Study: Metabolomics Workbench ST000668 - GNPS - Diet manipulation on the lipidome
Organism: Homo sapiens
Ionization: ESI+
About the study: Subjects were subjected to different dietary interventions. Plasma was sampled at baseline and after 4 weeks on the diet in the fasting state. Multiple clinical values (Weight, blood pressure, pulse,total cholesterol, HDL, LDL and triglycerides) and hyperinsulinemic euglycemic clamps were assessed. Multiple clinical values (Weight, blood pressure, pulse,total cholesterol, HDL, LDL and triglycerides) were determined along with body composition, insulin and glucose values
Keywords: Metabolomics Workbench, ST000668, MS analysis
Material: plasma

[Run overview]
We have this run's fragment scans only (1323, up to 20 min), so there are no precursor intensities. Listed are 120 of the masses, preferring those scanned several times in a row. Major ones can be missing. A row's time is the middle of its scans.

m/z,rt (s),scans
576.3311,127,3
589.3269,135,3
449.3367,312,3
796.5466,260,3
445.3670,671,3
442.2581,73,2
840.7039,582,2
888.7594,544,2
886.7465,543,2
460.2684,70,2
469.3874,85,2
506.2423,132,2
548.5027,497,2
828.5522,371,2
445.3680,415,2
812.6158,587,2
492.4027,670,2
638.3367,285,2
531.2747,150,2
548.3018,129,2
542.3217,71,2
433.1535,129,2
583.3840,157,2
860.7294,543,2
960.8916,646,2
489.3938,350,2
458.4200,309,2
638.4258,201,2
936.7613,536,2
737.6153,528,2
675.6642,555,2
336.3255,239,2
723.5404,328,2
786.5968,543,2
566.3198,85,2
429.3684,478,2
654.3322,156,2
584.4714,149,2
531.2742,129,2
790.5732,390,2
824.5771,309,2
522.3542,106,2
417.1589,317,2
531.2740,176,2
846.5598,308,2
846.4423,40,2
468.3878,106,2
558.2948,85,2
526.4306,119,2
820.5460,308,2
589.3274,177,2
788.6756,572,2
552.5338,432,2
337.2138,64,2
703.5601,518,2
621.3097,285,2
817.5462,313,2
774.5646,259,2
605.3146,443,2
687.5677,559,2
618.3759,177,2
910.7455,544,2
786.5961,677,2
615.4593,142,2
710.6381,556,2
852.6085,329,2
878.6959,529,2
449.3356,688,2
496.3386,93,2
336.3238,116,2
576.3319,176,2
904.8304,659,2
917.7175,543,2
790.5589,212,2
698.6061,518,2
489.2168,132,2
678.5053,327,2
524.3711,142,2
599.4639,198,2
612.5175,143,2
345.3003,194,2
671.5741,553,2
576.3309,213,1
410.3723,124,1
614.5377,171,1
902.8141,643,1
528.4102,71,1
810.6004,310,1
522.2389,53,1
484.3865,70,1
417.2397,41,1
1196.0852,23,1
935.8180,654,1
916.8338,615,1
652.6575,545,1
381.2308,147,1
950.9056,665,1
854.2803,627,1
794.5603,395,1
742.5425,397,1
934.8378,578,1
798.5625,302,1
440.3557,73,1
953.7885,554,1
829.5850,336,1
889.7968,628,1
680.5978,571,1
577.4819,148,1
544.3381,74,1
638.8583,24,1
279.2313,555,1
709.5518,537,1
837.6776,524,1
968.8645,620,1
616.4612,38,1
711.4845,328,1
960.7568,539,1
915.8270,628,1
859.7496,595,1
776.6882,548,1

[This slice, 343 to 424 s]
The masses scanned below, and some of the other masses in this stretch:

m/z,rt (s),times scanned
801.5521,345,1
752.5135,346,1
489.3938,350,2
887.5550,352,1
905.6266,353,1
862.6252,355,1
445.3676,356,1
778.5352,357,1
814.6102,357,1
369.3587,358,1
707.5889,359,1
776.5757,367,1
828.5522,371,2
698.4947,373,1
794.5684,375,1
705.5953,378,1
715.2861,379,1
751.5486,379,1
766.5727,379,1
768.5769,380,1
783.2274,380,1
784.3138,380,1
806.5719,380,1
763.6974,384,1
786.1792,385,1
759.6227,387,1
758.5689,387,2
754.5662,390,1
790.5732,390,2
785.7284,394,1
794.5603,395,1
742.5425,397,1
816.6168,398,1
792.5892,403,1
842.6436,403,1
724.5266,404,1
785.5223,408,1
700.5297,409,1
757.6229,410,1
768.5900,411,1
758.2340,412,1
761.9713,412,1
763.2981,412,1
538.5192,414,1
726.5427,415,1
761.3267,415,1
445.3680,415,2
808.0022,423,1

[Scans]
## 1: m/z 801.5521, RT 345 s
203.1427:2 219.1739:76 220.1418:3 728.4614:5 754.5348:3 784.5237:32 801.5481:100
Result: Tentatively Irganox 3114, CC(C)(C)c1cc(Cn2c(=O)n(Cc3cc(C(C)(C)C)c(O)c(C(C)(C)C)c3)c(=O)n(Cc3cc(C(C)(C)C)c(O)c(C(C)(C)C)c3)c2=O)cc(C(C)(C)C)c1O (C48H69N3O6, [M+NH4]+). (p = 0.66). Class: Benzene and substituted derivatives.
Peak assignments: m/z 801.5481 C48H73N4O6+ precursor | m/z 784.5237 C48H70N3O6+ (loss of NH3) | m/z 728.4614 C44H62N3O6+ (loss of C4H11N) | m/z 219.1739 C15H23O+
Structure candidates for C48H69N3O6 [M+NH4]+, most likely first: Irganox 3114, CC(C)(C)c1cc(Cn2c(=O)n(Cc3cc(C(C)(C)C)c(O)c(C(C)(C)C)c3)c(=O)n(Cc3cc(C(C)(C)C)c(O)c(C(C)(C)C)c3)c2=O)cc(C(C)(C)C)c1O: 0.66 | not listed: 0.34

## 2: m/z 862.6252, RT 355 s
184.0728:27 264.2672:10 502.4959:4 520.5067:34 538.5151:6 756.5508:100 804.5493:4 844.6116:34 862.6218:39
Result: Ion formula C46H88NO13+; adduct and structure open.

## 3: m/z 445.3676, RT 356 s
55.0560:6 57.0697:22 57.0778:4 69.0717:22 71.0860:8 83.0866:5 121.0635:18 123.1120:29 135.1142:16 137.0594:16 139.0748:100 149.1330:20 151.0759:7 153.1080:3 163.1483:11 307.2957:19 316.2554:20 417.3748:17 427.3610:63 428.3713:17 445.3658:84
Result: Ion formula probably C29H49O3+.

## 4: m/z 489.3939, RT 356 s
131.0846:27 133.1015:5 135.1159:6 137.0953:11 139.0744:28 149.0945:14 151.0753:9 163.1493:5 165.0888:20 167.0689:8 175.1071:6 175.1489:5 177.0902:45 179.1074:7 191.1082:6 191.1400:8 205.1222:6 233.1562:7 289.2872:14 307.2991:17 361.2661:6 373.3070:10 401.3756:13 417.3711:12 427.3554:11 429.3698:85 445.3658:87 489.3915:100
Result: Ion formula C31H53O4+; adduct and structure open. (p = 0.91).
Peak assignments: m/z 489.3915 C31H53O4+ precursor | m/z 445.3658 C29H49O3+ (loss of C2H4O) | m/z 429.3698 C29H49O2+ (loss of C2H4O2) | m/z 427.3554 C29H47O2+ (loss of C2H6O2) | m/z 417.3711 C28H49O2+ (loss of C3H4O2) | m/z 401.3756 C28H49O+ (loss of C3H4O3) | m/z 307.2991 C21H39O+ | m/z 289.2872 C21H37+ | m/z 205.1222 C13H17O2+ | m/z 179.1074 C11H15O2+ | m/z 177.0902 C11H13O2+ | m/z 151.0753 C9H11O2+ | m/z 139.0744 C8H11O2+ | m/z 137.0953 C9H13O+ | m/z 135.1159 C10H15+ | m/z 133.1015 C10H13+ | m/z 131.0846 C10H11+

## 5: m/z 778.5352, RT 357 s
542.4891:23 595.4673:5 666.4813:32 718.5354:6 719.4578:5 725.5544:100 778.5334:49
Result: Ion formula probably C42H78NNaO8P+.

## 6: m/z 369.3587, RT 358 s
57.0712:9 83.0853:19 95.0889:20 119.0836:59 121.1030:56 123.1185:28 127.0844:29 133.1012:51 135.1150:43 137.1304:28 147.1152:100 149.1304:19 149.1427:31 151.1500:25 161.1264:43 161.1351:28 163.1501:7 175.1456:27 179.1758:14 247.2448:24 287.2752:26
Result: By mass alone: 133.1012 C10H13+, 83.0853 C6H11+. Formula: undetermined. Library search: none.

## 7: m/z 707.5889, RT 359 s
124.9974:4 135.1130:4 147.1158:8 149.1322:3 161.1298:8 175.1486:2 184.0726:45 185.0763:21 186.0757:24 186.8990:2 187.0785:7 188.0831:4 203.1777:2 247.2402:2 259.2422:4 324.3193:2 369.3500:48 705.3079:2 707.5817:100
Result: By mass alone: 149.1322 C11H17+, 147.1158 C11H15+. Formula: undetermined. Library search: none.

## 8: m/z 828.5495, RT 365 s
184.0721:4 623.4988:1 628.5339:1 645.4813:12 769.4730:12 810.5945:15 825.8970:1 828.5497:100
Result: Ion formula probably C46H80NNaO8P+. (p = 0.87). Class: Glycerophospholipids.
Peak assignments: m/z 828.5497 C46H80NNaO8P+ precursor | m/z 769.4730 C43H71NaO8P+ (loss of C3H9N)

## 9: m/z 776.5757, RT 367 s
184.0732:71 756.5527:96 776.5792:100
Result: Ion formula probably C42H83NO9P+. This scan alone may not settle the call.

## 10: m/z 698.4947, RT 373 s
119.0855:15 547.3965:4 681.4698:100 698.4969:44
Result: Ion formula probably C42H68NO7+. (p = 0.58).
Peak assignments: m/z 698.4969 C42H68NO7+ precursor | m/z 681.4698 C42H65O7+ (loss of NH3) | m/z 119.0855 C9H11+
Structure candidates for C42H64O7 [M+NH4]+, most likely first: CCCCCCCCCCCCCCCCCC(=O)OCC(O)C1OC(c2ccc(C)c(C)c2)OC2COC(c3ccc(C)c(C)c3)OC21: 0.14 | not listed: 0.86

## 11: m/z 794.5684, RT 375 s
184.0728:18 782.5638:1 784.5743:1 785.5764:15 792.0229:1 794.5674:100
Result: Ion formula probably C45H81NO8P+. (p = 0.81). Class: Glycerophospholipids.
Peak assignments: m/z 794.5674 C45H81NO8P+ precursor | m/z 184.0728 C5H15NO4P+

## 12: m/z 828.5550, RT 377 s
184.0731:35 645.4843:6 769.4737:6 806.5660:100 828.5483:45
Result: Ion formula probably C46H80NNaO8P+. Much of the strong signal is not assigned to this ion.

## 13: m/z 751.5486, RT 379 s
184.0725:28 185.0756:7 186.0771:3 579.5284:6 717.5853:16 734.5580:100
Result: Ion formula probably C40H80O10P+. This ion alone may not settle the call. Much of the strong signal is not assigned to this ion.

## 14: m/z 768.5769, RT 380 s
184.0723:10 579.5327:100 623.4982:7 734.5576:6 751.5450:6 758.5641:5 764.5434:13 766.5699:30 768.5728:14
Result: Level 3: PG 34:0 | C40H79O10P | [M+NH4]+. Sum composition; the individual chains are not resolved.
Peak assignments: m/z 751.5450 C40H80O10P+ (loss of NH3) | m/z 623.4982 C34H72O7P+ | m/z 579.5327 C37H71O4+

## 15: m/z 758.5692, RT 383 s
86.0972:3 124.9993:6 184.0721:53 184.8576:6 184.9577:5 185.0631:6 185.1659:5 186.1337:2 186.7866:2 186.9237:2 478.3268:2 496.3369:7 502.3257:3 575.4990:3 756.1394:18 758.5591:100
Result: Lipid: PC 34:2 (C42H80NO8P, [M+H]+).
Peak assignments: m/z 758.5591 C42H81NO8P+ precursor | m/z 502.3257 C26H49NO6P+ | m/z 496.3369 C24H51NO7P+ | m/z 184.0721 C5H15NO4P+ | m/z 124.9993 C2H6O4P+ | m/z 86.0972 C5H12N+

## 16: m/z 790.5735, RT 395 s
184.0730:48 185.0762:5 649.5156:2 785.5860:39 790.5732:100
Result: [M+H]+ of PC O-38:7, C46H80NO7P (rule-based lipid annotation). Sum composition; the individual chains are not resolved.
Peak assignments: m/z 790.5732 C46H81NO7P+ precursor | m/z 184.0730 C5H15NO4P+

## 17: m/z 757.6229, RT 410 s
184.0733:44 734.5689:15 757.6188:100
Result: Lipid SM 38:2;O2 (C43H85N2O6P, [M+H]+); chains and positions are not fixed. (p = 0.96).
Peak assignments: m/z 757.6188 C43H86N2O6P+ precursor | m/z 184.0733 C5H15NO4P+

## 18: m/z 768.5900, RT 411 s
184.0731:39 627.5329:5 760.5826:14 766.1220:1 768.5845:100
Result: Level 3: PC O-36:4 | C44H82NO7P | [M+H]+.
Peak assignments: m/z 768.5845 C44H83NO7P+ precursor | m/z 627.5329 C41H71O4+ | m/z 184.0731 C5H15NO4P+

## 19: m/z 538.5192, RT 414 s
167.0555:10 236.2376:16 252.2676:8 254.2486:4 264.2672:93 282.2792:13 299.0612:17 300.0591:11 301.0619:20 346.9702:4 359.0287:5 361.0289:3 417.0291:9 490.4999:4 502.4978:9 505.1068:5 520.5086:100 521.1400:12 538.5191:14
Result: ceramide; Cer 18:1;O2/16:0; C34H67NO3; [M+H]+. Double-bond positions are not determined.
Peak assignments: m/z 538.5191 C34H68NO3+ precursor | m/z 520.5086 C34H66NO2+ (loss of H2O) | m/z 502.4978 C34H64NO+ (loss of 2 H2O) | m/z 490.4999 C33H64NO+ (loss of CH4O2) | m/z 282.2792 C18H36NO+ | m/z 264.2672 C18H34N+ | m/z 252.2676 C17H34N+ | m/z 236.2376 C16H30N+

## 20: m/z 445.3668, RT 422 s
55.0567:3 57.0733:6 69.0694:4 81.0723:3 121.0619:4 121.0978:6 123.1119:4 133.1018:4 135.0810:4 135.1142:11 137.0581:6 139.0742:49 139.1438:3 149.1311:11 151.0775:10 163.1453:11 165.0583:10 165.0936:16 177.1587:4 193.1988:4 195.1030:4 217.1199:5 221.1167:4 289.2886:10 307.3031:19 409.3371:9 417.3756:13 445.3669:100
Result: Ion formula C29H49O3+; adduct and structure open. This scan alone may not settle the call.

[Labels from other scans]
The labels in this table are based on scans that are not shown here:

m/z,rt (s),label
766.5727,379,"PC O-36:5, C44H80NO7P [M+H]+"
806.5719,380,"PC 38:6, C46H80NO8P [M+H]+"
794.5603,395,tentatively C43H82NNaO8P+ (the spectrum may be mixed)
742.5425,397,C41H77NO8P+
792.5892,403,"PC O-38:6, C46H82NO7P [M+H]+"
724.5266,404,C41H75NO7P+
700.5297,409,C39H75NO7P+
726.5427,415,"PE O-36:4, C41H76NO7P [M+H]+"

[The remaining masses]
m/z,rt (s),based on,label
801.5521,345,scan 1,"tentatively Irganox 3114, C48H69N3O6 [M+NH4]+, usually a lab contaminant"
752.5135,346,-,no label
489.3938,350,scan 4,C31H53O4+
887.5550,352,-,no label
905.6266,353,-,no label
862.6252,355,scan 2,probably C46H88NO13+
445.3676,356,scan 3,tentatively C29H49O3+
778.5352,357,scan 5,tentatively C42H78NNaO8P+
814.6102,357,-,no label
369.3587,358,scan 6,no label
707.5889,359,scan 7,no label
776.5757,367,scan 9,tentatively C42H83NO9P+
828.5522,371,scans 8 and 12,tentatively C46H80NNaO8P+
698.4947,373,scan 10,tentatively C42H68NO7+
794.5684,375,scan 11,tentatively C45H81NO8P+
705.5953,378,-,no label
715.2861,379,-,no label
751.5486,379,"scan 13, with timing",probably [M+H]+ of the molecule that gives 768.5769 (PG 34:0 or its isomer BMP)
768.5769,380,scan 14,"PG 34:0 or its isomer BMP, C40H79O10P [M+NH4]+"
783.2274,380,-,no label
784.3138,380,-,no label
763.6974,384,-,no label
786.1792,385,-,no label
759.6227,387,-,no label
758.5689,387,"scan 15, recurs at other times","PC 34:2, C42H80NO8P [M+H]+ (perhaps background, or a peak's tail)"
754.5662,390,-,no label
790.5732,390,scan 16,"PC O-38:7, C46H80NO7P [M+H]+"
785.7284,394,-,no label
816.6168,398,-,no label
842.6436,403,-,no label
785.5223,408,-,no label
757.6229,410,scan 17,"SM 38:2;O2, C43H85N2O6P [M+H]+"
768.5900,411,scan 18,"PC O-36:4, C44H82NO7P [M+H]+"
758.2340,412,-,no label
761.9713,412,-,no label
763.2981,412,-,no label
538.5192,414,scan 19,"Cer 18:1;O2/16:0, C34H67NO3 [M+H]+"
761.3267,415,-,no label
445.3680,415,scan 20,probably C29H49O3+
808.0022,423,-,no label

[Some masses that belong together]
- At 380 s, 2 masses probably come from one molecule, PG 34:0 or its isomer BMP (C40H79O10P): 768.5769 [M+NH4]+ and 751.5486 [M+H]+.